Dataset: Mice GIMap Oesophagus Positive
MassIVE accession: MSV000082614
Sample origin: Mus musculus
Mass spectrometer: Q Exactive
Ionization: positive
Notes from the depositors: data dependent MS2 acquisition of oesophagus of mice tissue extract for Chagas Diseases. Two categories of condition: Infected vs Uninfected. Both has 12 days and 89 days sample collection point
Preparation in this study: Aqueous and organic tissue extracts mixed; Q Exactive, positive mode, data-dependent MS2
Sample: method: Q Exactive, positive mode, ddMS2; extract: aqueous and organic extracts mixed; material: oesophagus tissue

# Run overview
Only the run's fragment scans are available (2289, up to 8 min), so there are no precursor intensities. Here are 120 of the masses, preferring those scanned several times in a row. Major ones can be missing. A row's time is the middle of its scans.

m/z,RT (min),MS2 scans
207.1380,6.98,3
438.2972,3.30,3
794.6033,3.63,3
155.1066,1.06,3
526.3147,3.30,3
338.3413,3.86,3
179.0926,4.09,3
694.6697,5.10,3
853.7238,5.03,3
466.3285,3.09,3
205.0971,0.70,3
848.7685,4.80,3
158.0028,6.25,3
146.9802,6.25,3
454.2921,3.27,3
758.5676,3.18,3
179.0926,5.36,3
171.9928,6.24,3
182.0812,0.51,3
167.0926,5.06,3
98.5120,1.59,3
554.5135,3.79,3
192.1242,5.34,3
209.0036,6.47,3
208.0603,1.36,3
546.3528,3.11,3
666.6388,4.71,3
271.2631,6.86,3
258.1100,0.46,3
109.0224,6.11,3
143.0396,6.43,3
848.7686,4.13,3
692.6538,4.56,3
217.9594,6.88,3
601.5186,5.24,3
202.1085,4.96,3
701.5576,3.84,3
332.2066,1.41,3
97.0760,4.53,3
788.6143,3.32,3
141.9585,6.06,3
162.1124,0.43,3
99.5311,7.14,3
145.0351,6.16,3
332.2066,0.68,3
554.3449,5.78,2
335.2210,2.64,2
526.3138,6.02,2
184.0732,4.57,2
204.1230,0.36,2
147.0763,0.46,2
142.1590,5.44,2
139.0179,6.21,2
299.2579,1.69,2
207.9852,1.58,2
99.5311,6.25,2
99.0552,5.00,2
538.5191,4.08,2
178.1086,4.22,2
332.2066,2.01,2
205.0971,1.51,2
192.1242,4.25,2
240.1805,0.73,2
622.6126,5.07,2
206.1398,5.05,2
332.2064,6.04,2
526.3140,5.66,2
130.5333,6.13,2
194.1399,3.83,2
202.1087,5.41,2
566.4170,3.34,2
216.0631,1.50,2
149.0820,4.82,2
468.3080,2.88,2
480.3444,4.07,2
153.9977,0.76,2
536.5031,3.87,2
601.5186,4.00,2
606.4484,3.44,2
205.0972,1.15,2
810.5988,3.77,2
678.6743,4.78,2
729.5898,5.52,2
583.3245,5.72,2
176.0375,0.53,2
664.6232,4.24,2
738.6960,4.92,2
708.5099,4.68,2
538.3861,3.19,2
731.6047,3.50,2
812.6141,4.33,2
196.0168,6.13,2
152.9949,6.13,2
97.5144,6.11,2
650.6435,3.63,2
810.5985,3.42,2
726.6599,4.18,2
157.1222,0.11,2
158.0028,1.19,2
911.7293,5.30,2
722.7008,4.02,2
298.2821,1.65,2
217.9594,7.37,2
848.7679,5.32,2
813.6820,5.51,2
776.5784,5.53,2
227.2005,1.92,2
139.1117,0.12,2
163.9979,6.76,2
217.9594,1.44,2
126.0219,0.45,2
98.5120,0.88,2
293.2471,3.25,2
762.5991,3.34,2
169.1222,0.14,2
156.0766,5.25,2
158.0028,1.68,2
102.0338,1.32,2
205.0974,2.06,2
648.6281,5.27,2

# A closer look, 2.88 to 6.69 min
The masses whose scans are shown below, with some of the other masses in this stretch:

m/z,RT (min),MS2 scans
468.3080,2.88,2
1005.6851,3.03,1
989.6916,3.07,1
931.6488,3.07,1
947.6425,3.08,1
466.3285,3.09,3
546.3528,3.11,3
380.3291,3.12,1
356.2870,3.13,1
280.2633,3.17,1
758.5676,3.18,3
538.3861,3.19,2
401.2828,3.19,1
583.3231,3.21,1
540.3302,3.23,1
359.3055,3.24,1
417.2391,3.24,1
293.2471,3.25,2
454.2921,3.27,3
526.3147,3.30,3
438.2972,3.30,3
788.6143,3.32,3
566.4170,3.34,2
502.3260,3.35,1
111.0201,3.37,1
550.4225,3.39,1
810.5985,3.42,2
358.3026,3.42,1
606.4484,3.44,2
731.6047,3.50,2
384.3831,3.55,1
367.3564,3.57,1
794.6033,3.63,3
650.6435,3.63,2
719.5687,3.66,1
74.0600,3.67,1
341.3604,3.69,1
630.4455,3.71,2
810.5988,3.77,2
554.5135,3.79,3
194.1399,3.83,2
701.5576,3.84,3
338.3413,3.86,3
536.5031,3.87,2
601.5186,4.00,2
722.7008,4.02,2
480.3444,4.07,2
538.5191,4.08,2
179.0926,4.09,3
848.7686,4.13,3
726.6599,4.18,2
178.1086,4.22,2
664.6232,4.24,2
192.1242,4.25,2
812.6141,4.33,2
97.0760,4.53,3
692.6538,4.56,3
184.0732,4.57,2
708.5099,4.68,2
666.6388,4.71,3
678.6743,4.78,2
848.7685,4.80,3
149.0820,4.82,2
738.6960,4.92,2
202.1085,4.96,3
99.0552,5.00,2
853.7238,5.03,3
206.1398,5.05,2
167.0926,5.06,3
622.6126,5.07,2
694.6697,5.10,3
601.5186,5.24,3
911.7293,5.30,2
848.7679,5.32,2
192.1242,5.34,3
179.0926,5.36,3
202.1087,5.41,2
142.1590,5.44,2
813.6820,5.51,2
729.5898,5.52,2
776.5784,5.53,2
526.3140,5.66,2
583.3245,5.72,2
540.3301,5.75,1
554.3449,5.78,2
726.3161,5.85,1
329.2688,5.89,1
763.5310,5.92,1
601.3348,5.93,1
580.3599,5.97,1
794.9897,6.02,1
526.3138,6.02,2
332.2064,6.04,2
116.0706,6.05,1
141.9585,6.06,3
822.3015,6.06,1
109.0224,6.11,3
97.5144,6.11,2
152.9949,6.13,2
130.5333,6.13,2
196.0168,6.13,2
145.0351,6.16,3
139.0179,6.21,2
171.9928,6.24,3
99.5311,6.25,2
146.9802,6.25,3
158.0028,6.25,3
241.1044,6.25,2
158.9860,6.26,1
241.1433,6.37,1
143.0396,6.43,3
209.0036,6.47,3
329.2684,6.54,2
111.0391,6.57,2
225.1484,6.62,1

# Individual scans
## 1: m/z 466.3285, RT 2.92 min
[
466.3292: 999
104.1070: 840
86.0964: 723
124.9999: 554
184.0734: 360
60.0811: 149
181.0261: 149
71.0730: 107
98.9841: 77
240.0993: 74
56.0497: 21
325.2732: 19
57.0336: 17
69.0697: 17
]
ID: [M+H]+ of LPC O-15:1, C23H48NO6P. Confidence 0.99.
Peak assignments: 60.0811 C3H10N+; 86.0964 C5H12N+; 98.9841 H4O4P+; 104.1070 C5H14NO+; 124.9999 C2H6O4P+; 181.0261 C5H10O5P+; 184.0734 C5H15NO4P+; 240.0993 C8H19NO5P+; 466.3292 precursor

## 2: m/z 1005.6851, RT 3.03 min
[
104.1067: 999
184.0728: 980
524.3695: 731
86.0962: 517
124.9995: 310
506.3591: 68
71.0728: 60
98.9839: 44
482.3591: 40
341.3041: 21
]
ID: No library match. Formula: undetermined. By mass alone: 104.1067 C5H14NO+, 86.0962 C5H12N+. Often a marker: 104.1067 (choline); isomers are possible.

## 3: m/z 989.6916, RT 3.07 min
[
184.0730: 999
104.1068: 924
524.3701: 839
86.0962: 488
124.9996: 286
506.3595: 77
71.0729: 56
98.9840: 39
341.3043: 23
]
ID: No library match. Formula: undetermined. By mass alone: 104.1068 C5H14NO+, 86.0962 C5H12N+. Often a marker: 104.1068 (choline); isomers are possible.

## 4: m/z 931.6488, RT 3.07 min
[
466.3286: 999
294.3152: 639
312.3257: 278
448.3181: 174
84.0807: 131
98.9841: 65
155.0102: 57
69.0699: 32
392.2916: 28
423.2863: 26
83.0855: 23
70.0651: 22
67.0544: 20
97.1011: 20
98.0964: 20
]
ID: Elutes with scan 1, and together they fit one molecule, C23H48NO6P, as [M+H]+ there and [2M+H]+ here. So this ion is probably C46H97N2O12P2+.
Peak assignments: 84.0807 C5H10N+; 98.9841 H4O4P+; 155.0102 C3H8O5P+; 294.3152 C20H40N+; 312.3257 C20H42NO+; 448.3181 C23H47NO5P+; 466.3286 C23H49NO6P+

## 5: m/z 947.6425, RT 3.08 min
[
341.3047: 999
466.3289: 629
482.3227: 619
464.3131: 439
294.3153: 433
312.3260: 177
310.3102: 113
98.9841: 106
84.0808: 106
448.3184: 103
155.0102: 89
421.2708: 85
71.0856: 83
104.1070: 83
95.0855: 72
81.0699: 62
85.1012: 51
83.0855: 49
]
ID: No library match. Formula: undetermined. By mass alone: 104.1070 C5H14NO+, 95.0855 C7H11+, 85.1012 C6H13+, 84.0808 C5H10N+, 81.0699 C6H9+, 71.0856 C5H11+.

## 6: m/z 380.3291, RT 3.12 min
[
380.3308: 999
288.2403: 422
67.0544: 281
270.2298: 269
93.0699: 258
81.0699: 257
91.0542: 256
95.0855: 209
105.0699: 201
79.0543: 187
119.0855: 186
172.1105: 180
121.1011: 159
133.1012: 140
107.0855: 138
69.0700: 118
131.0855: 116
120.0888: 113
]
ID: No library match. Formula: undetermined. By mass alone: 133.1012 C10H13+, 131.0855 C10H11+, 121.1011 C9H13+, 119.0855 C9H11+, 107.0855 C8H11+, 105.0699 C8H9+, 95.0855 C7H11+, 93.0699 C7H9+, 91.0542 C7H7+, 81.0699 C6H9+, 79.0543 C6H7+, 69.0700 C5H9+, 67.0544 C5H7+. Often a marker: 91.0542 (benzyl or tropylium); isomers are possible.

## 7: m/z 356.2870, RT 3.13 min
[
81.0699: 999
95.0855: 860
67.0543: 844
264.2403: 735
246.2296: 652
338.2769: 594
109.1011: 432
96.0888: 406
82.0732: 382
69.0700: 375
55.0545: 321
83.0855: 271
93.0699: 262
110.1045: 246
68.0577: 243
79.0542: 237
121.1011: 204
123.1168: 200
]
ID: Likely the lipid MG 18:2 (C21H38O4, [M+H]+). The selected precursor is its M+1 isotope peak. Confidence 0.78.

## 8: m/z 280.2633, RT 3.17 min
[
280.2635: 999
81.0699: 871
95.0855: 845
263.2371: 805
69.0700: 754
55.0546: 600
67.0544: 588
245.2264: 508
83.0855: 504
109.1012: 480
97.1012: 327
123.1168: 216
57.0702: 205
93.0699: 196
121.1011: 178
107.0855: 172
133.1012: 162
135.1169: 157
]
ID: A weak lead: FA 18:2 amide, C18H33NO, [M+H]+. Confidence 0.66.
Peak assignments: 55.0546 C4H7+; 57.0702 C4H9+; 67.0544 C5H7+; 69.0700 C5H9+; 81.0699 C6H9+; 83.0855 C6H11+; 93.0699 C7H9+; 95.0855 C7H11+; 97.1012 C7H13+; 107.0855 C8H11+; 109.1012 C8H13+; 121.1011 C9H13+; 123.1168 C9H15+; 133.1012 C10H13+; 135.1169 C10H15+; 245.2264 C18H29+ loss of H2O + NH3; 263.2371 C18H31O+ loss of NH3; 280.2635 precursor

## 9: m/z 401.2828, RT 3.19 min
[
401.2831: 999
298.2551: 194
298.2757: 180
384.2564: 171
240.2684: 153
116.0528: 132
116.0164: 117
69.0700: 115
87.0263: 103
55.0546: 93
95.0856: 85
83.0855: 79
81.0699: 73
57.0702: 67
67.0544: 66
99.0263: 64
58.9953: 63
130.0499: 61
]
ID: C21H41N2O3S+; most likely C21H40N2O3S as [M+H]+. No structure assigned. Confidence 0.89. Likely class: Carboxylic acids and derivatives.
Peak assignments: 55.0546 C4H7+; 57.0702 C4H9+; 58.9953 C2H3S+; 67.0544 C5H7+; 69.0700 C5H9+; 81.0699 C6H9+; 83.0855 C6H11+; 87.0263 C4H7S+; 95.0856 C7H11+; 99.0263 C5H7S+; 116.0164 C4H6NOS+; 116.0528 C5H10NS+; 130.0499 C5H8NO3+; 240.2684 C16H34N+; 384.2564 C21H38NO3S+ loss of NH3; 401.2831 precursor
Possible structures for C21H40N2O3S [M+H]+ (probability): CCCCCCCCCCCCCCCC1NC(C(=O)NCC(=O)O)CS1 (in silico): 0.19; not listed: 0.81

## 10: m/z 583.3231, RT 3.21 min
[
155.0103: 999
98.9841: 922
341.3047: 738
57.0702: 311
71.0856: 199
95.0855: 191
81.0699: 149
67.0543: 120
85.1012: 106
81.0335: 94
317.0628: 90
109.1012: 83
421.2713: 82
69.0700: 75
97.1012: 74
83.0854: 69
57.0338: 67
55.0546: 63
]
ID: Likely the lipid LPI 18:0 (C27H53O12P, [M+H-H2O]+). Confidence 0.85.
Peak assignments: 55.0546 C4H7+; 57.0338 C3H5O+; 57.0702 C4H9+; 67.0543 C5H7+; 69.0700 C5H9+; 71.0856 C5H11+; 81.0335 C5H5O+; 81.0699 C6H9+; 83.0854 C6H11+; 85.1012 C6H13+; 95.0855 C7H11+; 97.1012 C7H13+; 98.9841 H4O4P+; 109.1012 C8H13+; 155.0103 C3H8O5P+; 317.0628 C9H18O10P+; 341.3047 C21H41O3+; 421.2713 C21H42O6P+

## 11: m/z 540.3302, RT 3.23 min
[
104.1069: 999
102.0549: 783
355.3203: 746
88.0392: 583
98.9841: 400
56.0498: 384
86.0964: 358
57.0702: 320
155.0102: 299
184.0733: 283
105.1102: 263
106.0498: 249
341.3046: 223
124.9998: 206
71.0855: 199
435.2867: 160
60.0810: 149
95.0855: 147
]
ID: A weak lead: LPS 19:0, C25H50NO9P, [M+H]+. Confidence 0.53.
Peak assignments: 56.0498 C3H6N+; 57.0702 C4H9+; 60.0810 C3H10N+; 71.0855 C5H11+; 86.0964 C5H12N+; 88.0392 C3H6NO2+; 95.0855 C7H11+; 98.9841 H4O4P+; 102.0549 C4H8NO2+; 104.1069 C5H14NO+; 106.0498 C3H8NO3+; 124.9998 C2H6O4P+; 155.0102 C3H8O5P+; 184.0733 C5H15NO4P+; 341.3046 C21H41O3+; 355.3203 C22H43O3+; 435.2867 C22H44O6P+

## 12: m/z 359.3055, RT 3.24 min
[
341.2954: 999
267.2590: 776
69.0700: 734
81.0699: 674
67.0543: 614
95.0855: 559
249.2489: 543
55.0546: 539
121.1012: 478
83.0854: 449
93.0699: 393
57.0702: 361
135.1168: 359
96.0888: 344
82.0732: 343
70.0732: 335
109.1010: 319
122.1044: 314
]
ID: Best ion formula, uncertain: C23H39N2O+. Confidence 0.51.
Peak assignments: 55.0546 C4H7+; 57.0702 C4H9+; 67.0543 C5H7+; 69.0700 C5H9+; 81.0699 C6H9+; 83.0854 C6H11+; 93.0699 C7H9+; 95.0855 C7H11+; 109.1010 C8H13+; 121.1012 C9H13+; 135.1168 C10H15+; 341.2954 C23H37N2+ loss of H2O

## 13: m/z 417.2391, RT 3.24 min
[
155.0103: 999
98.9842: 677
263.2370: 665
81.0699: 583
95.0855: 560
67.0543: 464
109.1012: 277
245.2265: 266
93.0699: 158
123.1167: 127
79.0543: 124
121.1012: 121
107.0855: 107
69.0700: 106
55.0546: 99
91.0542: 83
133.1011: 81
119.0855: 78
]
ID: Best ion formula, uncertain: C21H38O6P+. Confidence 0.64.
Peak assignments: 55.0546 C4H7+; 67.0543 C5H7+; 69.0700 C5H9+; 79.0543 C6H7+; 81.0699 C6H9+; 91.0542 C7H7+; 93.0699 C7H9+; 95.0855 C7H11+; 98.9842 H4O4P+; 107.0855 C8H11+; 109.1012 C8H13+; 119.0855 C9H11+; 121.1012 C9H13+; 123.1167 C9H15+; 133.1011 C10H13+; 155.0103 C3H8O5P+; 245.2265 C18H29+; 263.2370 C18H31O+
Possible structures for C21H37O6P [M+H]+ (probability): CPA(18:2(9Z,12Z)/0:0), CCCCCC=CCC=CCCCCCCCC(=O)OCC1COP(=O)(O)O1: 0.43; not listed: 0.57

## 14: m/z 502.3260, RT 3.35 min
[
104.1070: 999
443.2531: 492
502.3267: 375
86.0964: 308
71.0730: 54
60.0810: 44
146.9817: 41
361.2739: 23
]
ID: C24H50NNaO6P+; most likely C24H50NO6P as [M+Na]+. No structure assigned. Confidence 0.99.
Peak assignments: 60.0810 C3H10N+; 86.0964 C5H12N+; 104.1070 C5H14NO+; 146.9817 C2H5NaO4P+; 443.2531 C21H41NaO6P+ loss of C3H9N; 502.3267 precursor

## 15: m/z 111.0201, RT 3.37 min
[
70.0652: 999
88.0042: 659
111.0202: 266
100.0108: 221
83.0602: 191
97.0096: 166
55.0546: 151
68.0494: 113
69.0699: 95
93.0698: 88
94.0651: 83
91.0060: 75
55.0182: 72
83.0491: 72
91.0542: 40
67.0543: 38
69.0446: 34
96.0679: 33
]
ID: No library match. Formula: undetermined. By mass alone: 55.0182 C3H3O+.

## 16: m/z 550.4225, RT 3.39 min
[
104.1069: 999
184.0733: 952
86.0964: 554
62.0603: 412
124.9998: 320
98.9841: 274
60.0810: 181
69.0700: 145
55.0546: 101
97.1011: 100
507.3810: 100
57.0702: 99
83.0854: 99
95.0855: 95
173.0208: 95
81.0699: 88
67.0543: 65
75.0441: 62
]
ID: A weak lead: LPE O-24:1, C29H60NO6P, [M+H]+. Confidence 0.63.
Peak assignments: 55.0546 C4H7+; 57.0702 C4H9+; 60.0810 C3H10N+; 62.0603 C2H8NO+; 67.0543 C5H7+; 69.0700 C5H9+; 75.0441 C3H7O2+; 81.0699 C6H9+; 83.0854 C6H11+; 86.0964 C5H12N+; 95.0855 C7H11+; 97.1011 C7H13+; 98.9841 H4O4P+; 104.1069 C5H14NO+; 124.9998 C2H6O4P+; 173.0208 C3H10O6P+; 184.0733 C5H15NO4P+; 507.3810 C27H56O6P+ loss of C2H5N

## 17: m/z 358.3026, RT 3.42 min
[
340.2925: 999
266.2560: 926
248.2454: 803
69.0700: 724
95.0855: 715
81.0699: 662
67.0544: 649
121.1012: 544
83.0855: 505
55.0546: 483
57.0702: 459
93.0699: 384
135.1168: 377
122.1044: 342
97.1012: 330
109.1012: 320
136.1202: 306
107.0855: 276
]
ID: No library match. Formula: undetermined. Mass differences fit H2O to 340.2925. By mass alone: 135.1168 C10H15+, 121.1012 C9H13+, 109.1012 C8H13+, 107.0855 C8H11+, 97.1012 C7H13+, 95.0855 C7H11+, 93.0699 C7H9+, 83.0855 C6H11+, 81.0699 C6H9+, 69.0700 C5H9+, 67.0544 C5H7+, 57.0702 C4H9+, 55.0546 C4H7+.

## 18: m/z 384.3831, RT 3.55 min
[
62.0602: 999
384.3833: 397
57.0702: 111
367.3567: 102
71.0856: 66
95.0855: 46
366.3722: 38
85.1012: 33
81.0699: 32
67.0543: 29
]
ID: N-acylethanolamine; NAE 22:0; C24H49NO2; [M+H]+.
Peak assignments: 57.0702 C4H9+; 62.0602 C2H8NO+; 71.0856 C5H11+; 95.0855 C7H11+; 367.3567 C24H47O2+ loss of NH3; 384.3833 precursor

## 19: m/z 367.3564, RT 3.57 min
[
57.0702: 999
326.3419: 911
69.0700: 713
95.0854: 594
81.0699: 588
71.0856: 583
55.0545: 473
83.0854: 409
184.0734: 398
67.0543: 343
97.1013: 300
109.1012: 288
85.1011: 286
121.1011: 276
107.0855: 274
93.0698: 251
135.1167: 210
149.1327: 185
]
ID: Appears at about the same time as scan 18, and together they fit one molecule, C24H49NO2, as [M+H]+ there and [M+H-NH3]+ here. From this scan alone: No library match. Formula: undetermined. By mass alone: 149.1327 C11H17+, 135.1167 C10H15+, 121.1011 C9H13+, 109.1012 C8H13+, 107.0855 C8H11+, 97.1013 C7H13+, 95.0854 C7H11+, 93.0698 C7H9+, 85.1011 C6H13+, 83.0854 C6H11+, 81.0699 C6H9+, 71.0856 C5H11+, 69.0700 C5H9+, 67.0543 C5H7+, 57.0702 C4H9+, 55.0545 C4H7+.

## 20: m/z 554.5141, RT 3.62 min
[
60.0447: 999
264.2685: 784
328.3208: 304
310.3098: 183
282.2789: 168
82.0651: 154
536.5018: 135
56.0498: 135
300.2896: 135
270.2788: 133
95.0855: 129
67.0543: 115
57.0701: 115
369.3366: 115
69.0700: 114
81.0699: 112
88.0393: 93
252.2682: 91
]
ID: C34H68NO4+; most likely C34H67NO4 as [M+H]+. No structure assigned. Confidence 0.92.
Peak assignments: 56.0498 C3H6N+; 57.0701 C4H9+; 60.0447 C2H6NO+; 67.0543 C5H7+; 69.0700 C5H9+; 81.0699 C6H9+; 82.0651 C5H8N+; 88.0393 C3H6NO2+; 95.0855 C7H11+; 252.2682 C17H34N+; 264.2685 C18H34N+; 270.2788 C17H36NO+; 282.2789 C18H36NO+; 300.2896 C18H38NO2+; 310.3098 C20H40NO+; 328.3208 C20H42NO2+; 369.3366 C23H45O3+; 536.5018 C34H66NO3+ loss of H2O

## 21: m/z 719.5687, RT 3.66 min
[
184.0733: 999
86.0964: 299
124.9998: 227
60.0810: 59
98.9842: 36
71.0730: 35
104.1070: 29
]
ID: C39H80N2O7P+; most likely C39H79N2O7P as [M+H]+. No structure assigned. Confidence 0.87.
Peak assignments: 60.0810 C3H10N+; 86.0964 C5H12N+; 124.9998 C2H6O4P+; 184.0733 C5H15NO4P+

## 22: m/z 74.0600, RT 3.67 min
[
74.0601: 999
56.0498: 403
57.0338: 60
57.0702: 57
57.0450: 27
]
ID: C3H8NO+; most likely C3H7NO as [M+H]+. No structure assigned. Confidence 0.92.
Peak assignments: 56.0498 C3H6N+ loss of H2O; 57.0338 C3H5O+ loss of NH3; 74.0601 precursor
Possible structures for C3H7NO [M+H]+ (probability): Aminoacetone, CC(=O)CN: 0.45; not listed: 0.55

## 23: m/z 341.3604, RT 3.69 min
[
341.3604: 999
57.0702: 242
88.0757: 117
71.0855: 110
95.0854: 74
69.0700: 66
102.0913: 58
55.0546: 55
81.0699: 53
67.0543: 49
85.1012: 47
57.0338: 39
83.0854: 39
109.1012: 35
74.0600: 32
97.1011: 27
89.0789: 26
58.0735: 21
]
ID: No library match. Formula: undetermined. By mass alone: 109.1012 C8H13+, 102.0913 C5H12NO+, 97.1011 C7H13+, 95.0854 C7H11+, 88.0757 C4H10NO+, 85.1012 C6H13+, 83.0854 C6H11+, 81.0699 C6H9+, 74.0600 C3H8NO+, 71.0855 C5H11+, 69.0700 C5H9+, 67.0543 C5H7+, 57.0702 C4H9+, 57.0338 C3H5O+, 55.0546 C4H7+.

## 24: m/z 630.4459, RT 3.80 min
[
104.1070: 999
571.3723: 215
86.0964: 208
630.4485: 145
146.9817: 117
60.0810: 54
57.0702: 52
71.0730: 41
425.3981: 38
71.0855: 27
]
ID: A weak lead: LPC 24:0, C32H66NO7P, [M+Na]+. Confidence 0.53.
Peak assignments: 57.0702 C4H9+; 60.0810 C3H10N+; 86.0964 C5H12N+; 104.1070 C5H14NO+; 146.9817 C2H5NaO4P+; 571.3723 C29H57NaO7P+ loss of C3H9N; 630.4485 precursor

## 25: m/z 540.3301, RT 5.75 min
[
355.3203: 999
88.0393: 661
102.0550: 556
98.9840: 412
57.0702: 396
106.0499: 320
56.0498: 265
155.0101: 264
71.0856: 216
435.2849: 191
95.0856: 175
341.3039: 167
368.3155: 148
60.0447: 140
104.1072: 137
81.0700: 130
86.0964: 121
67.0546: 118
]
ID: Likely the lipid LPS 19:0 (C25H50NO9P, [M+H]+). Confidence 0.70.
Peak assignments: 56.0498 C3H6N+; 57.0702 C4H9+; 60.0447 C2H6NO+; 67.0546 C5H7+; 71.0856 C5H11+; 81.0700 C6H9+; 86.0964 C5H12N+; 88.0393 C3H6NO2+; 95.0856 C7H11+; 98.9840 H4O4P+; 102.0550 C4H8NO2+; 104.1072 C5H14NO+; 106.0499 C3H8NO3+; 155.0101 C3H8O5P+; 341.3039 C21H41O3+; 355.3203 C22H43O3+; 368.3155 C22H42NO3+

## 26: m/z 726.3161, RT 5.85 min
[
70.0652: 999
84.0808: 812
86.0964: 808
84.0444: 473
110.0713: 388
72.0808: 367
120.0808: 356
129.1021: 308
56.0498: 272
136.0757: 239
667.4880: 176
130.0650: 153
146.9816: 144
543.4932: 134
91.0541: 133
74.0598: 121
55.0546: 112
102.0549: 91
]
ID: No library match. Tentative formulas, best first: C44H44N3O7+ 0.10. By mass alone: 136.0757 C8H10NO+, 130.0650 C9H8N+, 129.1021 C6H13N2O+, 120.0808 C8H10N+, 110.0713 C5H8N3+, 102.0549 C4H8NO2+, 91.0541 C7H7+, 86.0964 C5H12N+, 84.0808 C5H10N+, 84.0444 C4H6NO+, 74.0598 C3H8NO+, 72.0808 C4H10N+, 70.0652 C4H8N+, 56.0498 C3H6N+, 55.0546 C4H7+. Often a marker: 136.0757 (tyrosine immonium), 130.0650 (indole methylene), 120.0808 (phenylalanine immonium); isomers are possible.

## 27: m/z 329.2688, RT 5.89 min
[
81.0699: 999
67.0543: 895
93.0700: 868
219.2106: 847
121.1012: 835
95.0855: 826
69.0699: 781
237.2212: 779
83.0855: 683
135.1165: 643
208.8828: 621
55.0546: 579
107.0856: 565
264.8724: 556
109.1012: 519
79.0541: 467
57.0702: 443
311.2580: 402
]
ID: A weak lead: MG 16:1, C19H36O4, [M+H]+. Confidence 0.51.
Peak assignments: 55.0546 C4H7+; 57.0702 C4H9+; 67.0543 C5H7+; 69.0699 C5H9+; 79.0541 C6H7+; 81.0699 C6H9+; 83.0855 C6H11+; 93.0700 C7H9+; 95.0855 C7H11+; 107.0856 C8H11+; 109.1012 C8H13+; 121.1012 C9H13+; 135.1165 C10H15+; 219.2106 C16H27+; 237.2212 C16H29O+ loss of C3H8O3; 311.2580 C19H35O3+ loss of H2O

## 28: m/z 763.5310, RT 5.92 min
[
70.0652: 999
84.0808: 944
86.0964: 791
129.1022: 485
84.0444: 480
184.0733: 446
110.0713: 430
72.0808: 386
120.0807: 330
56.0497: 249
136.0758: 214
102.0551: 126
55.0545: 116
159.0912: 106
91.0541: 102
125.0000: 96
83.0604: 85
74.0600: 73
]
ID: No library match. Formula: undetermined. By mass alone: 159.0912 C10H11N2+, 136.0758 C8H10NO+, 129.1022 C6H13N2O+, 120.0807 C8H10N+, 110.0713 C5H8N3+, 102.0551 C4H8NO2+, 91.0541 C7H7+, 86.0964 C5H12N+, 84.0808 C5H10N+, 84.0444 C4H6NO+, 83.0604 C4H7N2+, 74.0600 C3H8NO+, 72.0808 C4H10N+, 70.0652 C4H8N+, 56.0497 C3H6N+, 55.0545 C4H7+. Often a marker: 136.0758 (tyrosine immonium), 120.0807 (phenylalanine immonium), 110.0713 (histidine immonium); isomers are possible.

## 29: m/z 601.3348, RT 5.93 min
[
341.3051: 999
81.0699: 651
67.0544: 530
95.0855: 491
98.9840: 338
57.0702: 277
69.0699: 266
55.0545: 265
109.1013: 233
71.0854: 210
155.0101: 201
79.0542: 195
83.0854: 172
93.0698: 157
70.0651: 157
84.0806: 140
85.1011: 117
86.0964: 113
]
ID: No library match. Formula: undetermined. By mass alone: 109.1013 C8H13+, 95.0855 C7H11+, 93.0698 C7H9+, 86.0964 C5H12N+, 85.1011 C6H13+, 84.0806 C5H10N+, 83.0854 C6H11+, 81.0699 C6H9+, 79.0542 C6H7+, 71.0854 C5H11+, 70.0651 C4H8N+, 69.0699 C5H9+, 67.0544 C5H7+, 57.0702 C4H9+, 55.0545 C4H7+. Often a marker: 70.0651 (proline immonium); isomers are possible.

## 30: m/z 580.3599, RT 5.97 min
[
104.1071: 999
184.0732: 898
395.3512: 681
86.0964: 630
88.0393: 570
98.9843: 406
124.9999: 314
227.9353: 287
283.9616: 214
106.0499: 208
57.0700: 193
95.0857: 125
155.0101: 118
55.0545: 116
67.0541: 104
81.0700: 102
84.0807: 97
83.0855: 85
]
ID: A weak lead: LPS 22:1, C28H54NO9P, [M+H]+. Confidence 0.51.
Peak assignments: 55.0545 C4H7+; 57.0700 C4H9+; 67.0541 C5H7+; 81.0700 C6H9+; 83.0855 C6H11+; 84.0807 C5H10N+; 86.0964 C5H12N+; 88.0393 C3H6NO2+; 95.0857 C7H11+; 98.9843 H4O4P+; 104.1071 C5H14NO+; 106.0499 C3H8NO3+; 124.9999 C2H6O4P+; 155.0101 C3H8O5P+; 184.0732 C5H15NO4P+; 395.3512 C25H47O3+

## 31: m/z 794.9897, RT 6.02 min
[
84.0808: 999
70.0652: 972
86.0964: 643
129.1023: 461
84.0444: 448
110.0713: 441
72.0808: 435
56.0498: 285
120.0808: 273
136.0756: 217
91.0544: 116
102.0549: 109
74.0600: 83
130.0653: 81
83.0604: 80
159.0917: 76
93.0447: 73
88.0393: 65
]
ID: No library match. Formula: undetermined. By mass alone: 159.0917 C10H11N2+, 136.0756 C8H10NO+, 130.0653 C9H8N+, 129.1023 C6H13N2O+, 120.0808 C8H10N+, 110.0713 C5H8N3+, 102.0549 C4H8NO2+, 93.0447 C5H5N2+, 91.0544 C7H7+, 88.0393 C3H6NO2+, 86.0964 C5H12N+, 84.0808 C5H10N+, 84.0444 C4H6NO+, 83.0604 C4H7N2+, 74.0600 C3H8NO+, 72.0808 C4H10N+, 70.0652 C4H8N+, 56.0498 C3H6N+. Often a marker: 136.0756 (tyrosine immonium), 120.0808 (phenylalanine immonium), 110.0713 (histidine immonium); isomers are possible.

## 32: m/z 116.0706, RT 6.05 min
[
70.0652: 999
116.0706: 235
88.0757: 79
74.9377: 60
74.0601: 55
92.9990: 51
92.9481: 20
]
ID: [M+H]+ of C5H9NO2, probably Proline, O=C(O)C1CCCN1. Confidence 0.77. Likely class: Carboxylic acids and derivatives.
Peak assignments: 70.0652 C4H8N+ pyrrolinium (proline/pyrrolidine immonium); 74.0601 C3H8NO+ loss of C2H2O; 88.0757 C4H10NO+ loss of CO; 116.0706 precursor
Possible structures for C5H9NO2 [M+H]+ (probability): Proline, O=C(O)C1CCCN1: 0.77; 2-(prop-1-enylamino)acetic acid, CC=CNCC(=O)O: 0.03; not listed: 0.20

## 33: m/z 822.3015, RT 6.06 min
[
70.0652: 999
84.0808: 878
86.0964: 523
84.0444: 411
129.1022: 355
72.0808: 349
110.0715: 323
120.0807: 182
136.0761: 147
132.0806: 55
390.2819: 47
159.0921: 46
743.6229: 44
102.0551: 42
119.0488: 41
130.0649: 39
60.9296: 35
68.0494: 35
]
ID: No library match. Formula: undetermined. By mass alone: 136.0761 C8H10NO+, 132.0806 C9H10N+, 129.1022 C6H13N2O+, 120.0807 C8H10N+, 110.0715 C5H8N3+, 86.0964 C5H12N+, 84.0808 C5H10N+, 84.0444 C4H6NO+, 72.0808 C4H10N+, 70.0652 C4H8N+. Often a marker: 120.0807 (phenylalanine immonium), 110.0715 (histidine immonium), 86.0964 (leucine or isoleucine immonium); isomers are possible.

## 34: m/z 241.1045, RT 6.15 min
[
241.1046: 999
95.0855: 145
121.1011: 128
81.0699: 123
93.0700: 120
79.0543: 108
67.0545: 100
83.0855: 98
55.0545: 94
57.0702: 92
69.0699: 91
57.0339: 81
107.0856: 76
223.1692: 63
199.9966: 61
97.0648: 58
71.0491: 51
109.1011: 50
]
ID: Best ion formula, uncertain: C10H18NaO5+. Confidence 0.71.
Peak assignments: 55.0545 C4H7+; 57.0339 C3H5O+; 57.0702 C4H9+; 67.0545 C5H7+; 69.0699 C5H9+; 71.0491 C4H7O+; 79.0543 C6H7+; 81.0699 C6H9+; 83.0855 C6H11+; 93.0700 C7H9+; 95.0855 C7H11+; 97.0648 C6H9O+; 107.0856 C8H11+; 109.1011 C8H13+; 121.1011 C9H13+; 241.1046 precursor

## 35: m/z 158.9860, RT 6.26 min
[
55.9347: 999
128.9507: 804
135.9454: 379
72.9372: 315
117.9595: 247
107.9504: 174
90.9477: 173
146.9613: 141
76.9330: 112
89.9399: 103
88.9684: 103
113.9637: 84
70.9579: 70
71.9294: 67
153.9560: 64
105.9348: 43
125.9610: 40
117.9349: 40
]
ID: Likely inorganic or metal-containing ion. Confidence 0.80.

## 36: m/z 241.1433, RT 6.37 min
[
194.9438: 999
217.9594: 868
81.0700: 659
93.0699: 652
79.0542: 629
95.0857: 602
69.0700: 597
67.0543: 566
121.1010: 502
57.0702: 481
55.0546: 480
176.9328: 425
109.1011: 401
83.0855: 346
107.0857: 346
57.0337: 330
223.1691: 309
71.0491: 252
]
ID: Best ion formula, uncertain: C13H21O4+. Confidence 0.81.
Peak assignments: 55.0546 C4H7+; 57.0337 C3H5O+; 57.0702 C4H9+; 67.0543 C5H7+; 69.0700 C5H9+; 71.0491 C4H7O+; 79.0542 C6H7+; 81.0700 C6H9+; 83.0855 C6H11+; 93.0699 C7H9+; 95.0857 C7H11+; 107.0857 C8H11+; 109.1011 C8H13+; 121.1010 C9H13+

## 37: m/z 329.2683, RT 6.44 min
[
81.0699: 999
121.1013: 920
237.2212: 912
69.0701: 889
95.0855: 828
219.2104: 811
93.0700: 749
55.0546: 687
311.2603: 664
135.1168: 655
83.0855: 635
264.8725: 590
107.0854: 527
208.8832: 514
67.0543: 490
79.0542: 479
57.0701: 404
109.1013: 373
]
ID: A weak lead: MG 16:1, C19H36O4, [M+H]+. Confidence 0.51.
Peak assignments: 55.0546 C4H7+; 57.0701 C4H9+; 67.0543 C5H7+; 69.0701 C5H9+; 79.0542 C6H7+; 81.0699 C6H9+; 83.0855 C6H11+; 93.0700 C7H9+; 95.0855 C7H11+; 107.0854 C8H11+; 109.1013 C8H13+; 121.1013 C9H13+; 135.1168 C10H15+; 219.2104 C16H27+; 237.2212 C16H29O+ loss of C3H8O3

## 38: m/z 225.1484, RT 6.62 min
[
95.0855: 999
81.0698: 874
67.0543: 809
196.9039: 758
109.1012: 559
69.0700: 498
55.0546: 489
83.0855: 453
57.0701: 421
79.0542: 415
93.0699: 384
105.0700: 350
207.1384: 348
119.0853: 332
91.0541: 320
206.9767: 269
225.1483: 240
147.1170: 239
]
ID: C13H21O3+; most likely C13H20O3 as [M+H]+. No structure assigned. Confidence 0.81.
Peak assignments: 55.0546 C4H7+; 57.0701 C4H9+; 67.0543 C5H7+; 69.0700 C5H9+; 79.0542 C6H7+; 81.0698 C6H9+; 83.0855 C6H11+; 91.0541 C7H7+; 93.0699 C7H9+; 95.0855 C7H11+; 105.0700 C8H9+; 109.1012 C8H13+; 119.0853 C9H11+; 147.1170 C11H15+ loss of C2H6O3; 207.1384 C13H19O2+ loss of H2O; 225.1483 precursor

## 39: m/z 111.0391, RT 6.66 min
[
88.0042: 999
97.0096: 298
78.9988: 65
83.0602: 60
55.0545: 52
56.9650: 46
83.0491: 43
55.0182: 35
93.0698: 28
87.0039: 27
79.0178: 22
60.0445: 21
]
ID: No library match. Formula: undetermined.

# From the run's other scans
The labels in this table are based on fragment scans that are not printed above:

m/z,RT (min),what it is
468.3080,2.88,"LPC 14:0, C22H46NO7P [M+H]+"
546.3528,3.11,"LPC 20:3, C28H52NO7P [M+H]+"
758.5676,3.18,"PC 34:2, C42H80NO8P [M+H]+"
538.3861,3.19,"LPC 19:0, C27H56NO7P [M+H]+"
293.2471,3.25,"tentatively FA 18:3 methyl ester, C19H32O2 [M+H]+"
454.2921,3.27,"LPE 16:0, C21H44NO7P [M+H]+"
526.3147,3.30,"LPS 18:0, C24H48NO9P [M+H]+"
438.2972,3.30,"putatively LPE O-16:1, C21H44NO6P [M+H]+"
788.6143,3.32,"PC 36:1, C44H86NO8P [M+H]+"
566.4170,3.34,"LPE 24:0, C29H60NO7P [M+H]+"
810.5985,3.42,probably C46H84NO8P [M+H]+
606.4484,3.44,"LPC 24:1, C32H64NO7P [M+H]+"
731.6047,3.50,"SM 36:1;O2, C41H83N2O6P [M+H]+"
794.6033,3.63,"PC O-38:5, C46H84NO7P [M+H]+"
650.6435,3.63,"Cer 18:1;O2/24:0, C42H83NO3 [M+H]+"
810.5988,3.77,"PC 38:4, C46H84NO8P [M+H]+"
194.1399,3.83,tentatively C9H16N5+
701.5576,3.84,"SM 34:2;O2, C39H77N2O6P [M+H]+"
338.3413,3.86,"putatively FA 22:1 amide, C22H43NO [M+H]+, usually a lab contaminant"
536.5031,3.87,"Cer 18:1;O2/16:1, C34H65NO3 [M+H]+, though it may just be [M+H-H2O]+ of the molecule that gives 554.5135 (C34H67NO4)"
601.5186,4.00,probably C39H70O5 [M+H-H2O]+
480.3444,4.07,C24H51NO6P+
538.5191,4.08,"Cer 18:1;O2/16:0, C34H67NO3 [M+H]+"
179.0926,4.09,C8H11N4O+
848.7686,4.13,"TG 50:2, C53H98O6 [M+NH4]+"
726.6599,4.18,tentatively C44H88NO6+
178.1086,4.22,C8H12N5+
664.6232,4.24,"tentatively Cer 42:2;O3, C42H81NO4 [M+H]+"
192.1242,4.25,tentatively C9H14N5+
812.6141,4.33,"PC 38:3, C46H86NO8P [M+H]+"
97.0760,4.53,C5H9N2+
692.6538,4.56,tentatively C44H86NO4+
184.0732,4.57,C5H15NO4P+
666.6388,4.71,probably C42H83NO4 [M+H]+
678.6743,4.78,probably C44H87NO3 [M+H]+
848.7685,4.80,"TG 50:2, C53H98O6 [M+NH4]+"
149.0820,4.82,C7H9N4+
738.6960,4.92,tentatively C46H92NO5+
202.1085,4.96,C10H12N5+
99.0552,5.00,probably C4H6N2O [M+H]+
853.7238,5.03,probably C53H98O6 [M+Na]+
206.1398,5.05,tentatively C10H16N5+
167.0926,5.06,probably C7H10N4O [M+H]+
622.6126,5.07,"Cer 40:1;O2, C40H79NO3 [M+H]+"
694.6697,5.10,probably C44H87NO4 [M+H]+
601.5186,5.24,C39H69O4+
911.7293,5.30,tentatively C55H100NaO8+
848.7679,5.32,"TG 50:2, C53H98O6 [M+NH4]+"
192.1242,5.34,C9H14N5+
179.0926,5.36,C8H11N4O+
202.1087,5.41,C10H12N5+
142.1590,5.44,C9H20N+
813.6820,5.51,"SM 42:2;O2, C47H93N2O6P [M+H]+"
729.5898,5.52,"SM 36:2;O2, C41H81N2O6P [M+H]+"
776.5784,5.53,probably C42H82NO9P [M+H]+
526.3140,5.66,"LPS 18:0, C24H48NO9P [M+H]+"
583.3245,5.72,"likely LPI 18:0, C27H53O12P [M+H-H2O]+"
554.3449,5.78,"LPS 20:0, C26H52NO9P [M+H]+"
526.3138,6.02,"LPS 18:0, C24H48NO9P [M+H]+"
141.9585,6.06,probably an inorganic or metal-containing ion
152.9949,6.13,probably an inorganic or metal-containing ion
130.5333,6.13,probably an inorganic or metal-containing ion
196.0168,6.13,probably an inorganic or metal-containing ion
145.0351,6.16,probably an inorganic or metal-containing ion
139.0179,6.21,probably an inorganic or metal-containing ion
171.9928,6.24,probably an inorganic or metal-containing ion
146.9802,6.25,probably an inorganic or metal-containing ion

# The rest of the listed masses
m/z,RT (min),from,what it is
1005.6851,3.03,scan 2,unknown
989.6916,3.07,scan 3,unknown
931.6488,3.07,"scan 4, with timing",probably [2M+H]+ of the molecule that gives 466.3285 (LPC O-15:1)
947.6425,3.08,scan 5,unknown
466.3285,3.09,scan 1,"LPC O-15:1, C23H48NO6P [M+H]+"
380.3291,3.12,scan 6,unknown
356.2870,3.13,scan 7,perhaps an isotope peak of C21H39O4+
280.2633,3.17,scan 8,"tentatively FA 18:2 amide, C18H33NO [M+H]+"
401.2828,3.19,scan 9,probably C21H40N2O3S [M+H]+
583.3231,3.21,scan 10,"likely LPI 18:0, C27H53O12P [M+H-H2O]+"
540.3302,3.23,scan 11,"tentatively LPS 19:0, C25H50NO9P [M+H]+"
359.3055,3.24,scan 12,tentatively C23H39N2O+
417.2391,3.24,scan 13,tentatively C21H38O6P+
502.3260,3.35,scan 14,probably C24H50NO6P [M+Na]+
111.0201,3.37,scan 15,unknown
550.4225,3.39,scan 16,"tentatively LPE O-24:1, C29H60NO6P [M+H]+"
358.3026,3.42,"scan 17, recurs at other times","unknown (perhaps background, or a peak's tail)"
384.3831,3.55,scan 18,"NAE 22:0, C24H49NO2 [M+H]+"
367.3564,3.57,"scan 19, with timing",probably [M+H-NH3]+ of the molecule that gives 384.3831 (NAE 22:0)
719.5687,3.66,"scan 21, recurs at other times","probably C39H79N2O7P [M+H]+ (perhaps background, or a peak's tail)"
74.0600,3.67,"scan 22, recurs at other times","probably C3H7NO [M+H]+ (perhaps background, or a peak's tail)"
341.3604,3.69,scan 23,unknown
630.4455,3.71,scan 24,"tentatively LPC 24:0, C32H66NO7P [M+Na]+"
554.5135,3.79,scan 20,probably C34H67NO4 [M+H]+
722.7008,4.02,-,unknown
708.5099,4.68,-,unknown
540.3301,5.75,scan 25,"likely LPS 19:0, C25H50NO9P [M+H]+"
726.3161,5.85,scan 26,unknown
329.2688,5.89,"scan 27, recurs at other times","tentatively MG 16:1, C19H36O4 [M+H]+ (perhaps background, or a peak's tail)"
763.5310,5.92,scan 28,unknown
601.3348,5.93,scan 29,unknown
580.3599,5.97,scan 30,"tentatively LPS 22:1, C28H54NO9P [M+H]+"
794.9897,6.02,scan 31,unknown
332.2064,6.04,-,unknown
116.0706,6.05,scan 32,"likely Proline, C5H9NO2 [M+H]+"
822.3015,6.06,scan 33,unknown
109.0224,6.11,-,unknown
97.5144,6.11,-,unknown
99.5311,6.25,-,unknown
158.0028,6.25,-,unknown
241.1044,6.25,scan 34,tentatively C10H18NaO5+
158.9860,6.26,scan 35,probably an inorganic or metal-containing ion
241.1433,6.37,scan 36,tentatively C13H21O4+
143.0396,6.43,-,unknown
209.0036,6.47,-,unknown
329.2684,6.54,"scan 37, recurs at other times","tentatively MG 16:1, C19H36O4 [M+H]+ (perhaps background, or a peak's tail)"
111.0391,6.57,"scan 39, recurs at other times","unknown (perhaps background, or a peak's tail)"
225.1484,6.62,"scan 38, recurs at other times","probably C13H20O3 [M+H]+ (perhaps background, or a peak's tail)"

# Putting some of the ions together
- At 3.09 min, 2 masses probably come from one molecule, LPC O-15:1 (C23H48NO6P): 466.3285 [M+H]+ and 931.6488 [2M+H]+.
- At 3.55 min, 2 masses probably come from one molecule, NAE 22:0 (C24H49NO2): 384.3831 [M+H]+ and 367.3564 [M+H-NH3]+.